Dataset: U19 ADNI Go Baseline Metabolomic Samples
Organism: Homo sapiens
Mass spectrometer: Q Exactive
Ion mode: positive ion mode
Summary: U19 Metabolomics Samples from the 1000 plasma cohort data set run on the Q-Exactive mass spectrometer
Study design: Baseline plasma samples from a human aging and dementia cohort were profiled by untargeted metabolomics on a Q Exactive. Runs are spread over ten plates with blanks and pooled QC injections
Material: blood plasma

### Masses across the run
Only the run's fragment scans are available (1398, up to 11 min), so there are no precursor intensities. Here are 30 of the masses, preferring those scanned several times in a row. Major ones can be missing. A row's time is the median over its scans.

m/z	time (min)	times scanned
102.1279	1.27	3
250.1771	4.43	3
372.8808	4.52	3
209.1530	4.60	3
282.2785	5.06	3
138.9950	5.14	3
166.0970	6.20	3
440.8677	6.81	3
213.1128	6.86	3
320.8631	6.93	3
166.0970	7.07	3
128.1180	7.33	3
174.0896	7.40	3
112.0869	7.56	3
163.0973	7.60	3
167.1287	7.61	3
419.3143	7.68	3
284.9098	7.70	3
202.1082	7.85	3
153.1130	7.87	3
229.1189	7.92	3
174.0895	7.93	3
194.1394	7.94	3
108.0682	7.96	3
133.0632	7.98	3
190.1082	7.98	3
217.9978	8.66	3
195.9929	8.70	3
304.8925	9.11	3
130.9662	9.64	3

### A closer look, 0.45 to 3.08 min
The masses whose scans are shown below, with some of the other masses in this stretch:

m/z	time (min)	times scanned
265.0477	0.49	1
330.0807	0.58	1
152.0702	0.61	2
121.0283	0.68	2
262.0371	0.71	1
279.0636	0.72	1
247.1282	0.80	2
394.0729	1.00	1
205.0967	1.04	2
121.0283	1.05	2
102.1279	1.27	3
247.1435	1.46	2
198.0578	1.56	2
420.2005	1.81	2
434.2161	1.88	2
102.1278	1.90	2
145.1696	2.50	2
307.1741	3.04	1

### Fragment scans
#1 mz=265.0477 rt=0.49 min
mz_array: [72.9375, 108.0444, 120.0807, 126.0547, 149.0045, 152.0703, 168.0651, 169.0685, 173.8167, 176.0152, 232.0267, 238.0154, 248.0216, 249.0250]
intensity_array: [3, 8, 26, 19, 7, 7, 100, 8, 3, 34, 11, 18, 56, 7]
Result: C8H13N2O6S+; most likely C8H9NO6S as [M+NH4]+. No structure assigned.
Fragment ions:
- 248.0216: C8H10NO6S+ loss of NH3
- 168.0651: C8H10NO3+ loss of H3NO3S
- 126.0547: C6H8NO2+
- 120.0807: C8H10N+
- 108.0444: C6H6NO+

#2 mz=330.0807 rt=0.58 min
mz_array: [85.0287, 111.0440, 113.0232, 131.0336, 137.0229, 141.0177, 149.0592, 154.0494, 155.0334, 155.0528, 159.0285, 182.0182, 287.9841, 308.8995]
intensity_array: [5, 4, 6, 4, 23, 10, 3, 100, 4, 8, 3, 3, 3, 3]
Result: C13H16NO9+; most likely C13H15NO9 as [M+H]+. No structure assigned. Class: Organooxygen compounds.
Fragment ions:
- 154.0494: C7H8NO3+
- 141.0177: C6H5O4+
- 137.0229: C7H5O3+
- 131.0336: C5H7O4+
- 113.0232: C5H5O3+
- 85.0287: C4H5O2+

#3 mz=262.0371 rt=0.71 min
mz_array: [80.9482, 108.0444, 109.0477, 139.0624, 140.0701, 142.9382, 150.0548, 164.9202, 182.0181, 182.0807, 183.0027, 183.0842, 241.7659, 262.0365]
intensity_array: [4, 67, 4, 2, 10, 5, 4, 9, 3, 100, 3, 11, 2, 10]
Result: C9H12NO6S+; most likely C9H11NO6S as [M+H]+. No structure assigned. Class: Organic sulfuric acids and derivatives.
Possible structures for C9H11NO6S [M+H]+ (probability):
- (4-acetamido-2-methoxyphenyl) hydrogen sulfate, COc1cc(NC(C)=O)ccc1OS(=O)(=O)O, p=0.28
- COc1ccc(NC(C)=O)cc1OS(=O)(=O)O (in silico), p=0.15
- something else, p=0.57
Fragment ions:
- 262.0365: C9H12NO6S+ (precursor)
- 182.0807: C9H12NO3+ loss of SO3
- 140.0701: C7H10NO2+
- 108.0444: C6H6NO+

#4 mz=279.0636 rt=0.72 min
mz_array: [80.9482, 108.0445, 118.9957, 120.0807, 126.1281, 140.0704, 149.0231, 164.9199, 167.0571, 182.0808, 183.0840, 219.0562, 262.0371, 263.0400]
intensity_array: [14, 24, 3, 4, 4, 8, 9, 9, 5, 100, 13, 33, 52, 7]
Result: Comes out with scan 3, and together they fit one molecule, C9H11NO6S, as [M+H]+ there and [M+NH4]+ here. So this ion is probably C9H15N2O6S+.
Possible structures for C9H11NO6S [M+NH4]+ (probability):
- (4-acetamido-2-methoxyphenyl) hydrogen sulfate, COc1cc(NC(C)=O)ccc1OS(=O)(=O)O, p=0.21
- COc1ccc(NC(C)=O)cc1OS(=O)(=O)O (in silico), p=0.09
- 2-methoxyacetaminophen sulfate, COc1cc(OS(=O)(=O)O)ccc1NC(C)=O, p=0.04
- something else, p=0.66
Fragment ions:
- 262.0371: C9H12NO6S+ loss of NH3
- 182.0808: C9H12NO3+ loss of H3NO3S
- 149.0231: C8H5O3+
- 140.0704: C7H10NO2+
- 108.0445: C6H6NO+

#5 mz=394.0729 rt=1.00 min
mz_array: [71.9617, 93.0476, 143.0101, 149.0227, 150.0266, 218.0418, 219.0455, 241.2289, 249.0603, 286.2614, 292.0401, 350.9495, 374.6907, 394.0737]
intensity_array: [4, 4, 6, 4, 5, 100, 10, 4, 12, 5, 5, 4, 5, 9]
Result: C15H17NNaO10+; most likely C15H17NO10 as [M+Na]+. No structure assigned. Another ion of the same compound would help confirm this.
Fragment ions:
- 394.0737: C15H17NNaO10+ (precursor)
- 249.0603: C9H13O8+
- 218.0418: C9H9NNaO4+
- 149.0227: C8H5O3+
- 143.0101: C7H4NaO2+

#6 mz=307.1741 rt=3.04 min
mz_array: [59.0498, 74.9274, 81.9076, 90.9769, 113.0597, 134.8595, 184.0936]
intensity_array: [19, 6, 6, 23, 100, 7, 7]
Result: C14H27O7+; most likely C14H26O7 as [M+H]+. No structure assigned.
Possible structures for C14H26O7 [M+H]+ (probability):
- C=C(C)C(=O)OCCOCCOCCOCCOCCO, p=0.11
- something else, p=0.89
Fragment ions:
- 113.0597: C6H9O2+
- 59.0498: C3H7O+

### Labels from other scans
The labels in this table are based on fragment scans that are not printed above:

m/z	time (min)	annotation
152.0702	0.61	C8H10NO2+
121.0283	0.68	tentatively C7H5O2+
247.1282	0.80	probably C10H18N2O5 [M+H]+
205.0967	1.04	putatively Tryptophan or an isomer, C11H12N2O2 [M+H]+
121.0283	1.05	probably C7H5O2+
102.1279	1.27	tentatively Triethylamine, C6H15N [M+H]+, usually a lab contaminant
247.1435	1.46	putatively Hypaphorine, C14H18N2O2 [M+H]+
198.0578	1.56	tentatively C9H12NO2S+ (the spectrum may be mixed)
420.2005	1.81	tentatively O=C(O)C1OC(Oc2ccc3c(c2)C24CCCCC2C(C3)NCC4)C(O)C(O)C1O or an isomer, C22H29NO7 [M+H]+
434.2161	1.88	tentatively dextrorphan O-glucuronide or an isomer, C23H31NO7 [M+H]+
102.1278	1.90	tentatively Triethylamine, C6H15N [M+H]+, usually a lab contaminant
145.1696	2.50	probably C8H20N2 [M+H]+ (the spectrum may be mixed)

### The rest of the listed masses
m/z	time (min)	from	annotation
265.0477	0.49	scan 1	probably C8H9NO6S [M+NH4]+
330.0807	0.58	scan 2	probably C13H15NO9 [M+H]+
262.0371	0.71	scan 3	probably C9H11NO6S [M+H]+
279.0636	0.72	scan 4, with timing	probably [M+NH4]+ of the molecule that gives 262.0371 (C9H11NO6S)
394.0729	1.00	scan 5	probably C15H17NO10 [M+Na]+
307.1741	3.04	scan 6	probably C14H26O7 [M+H]+

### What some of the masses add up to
- At 0.71 min, 2 masses probably come from one molecule, C9H11NO6S: 262.0371 [M+H]+ and 279.0636 [M+NH4]+.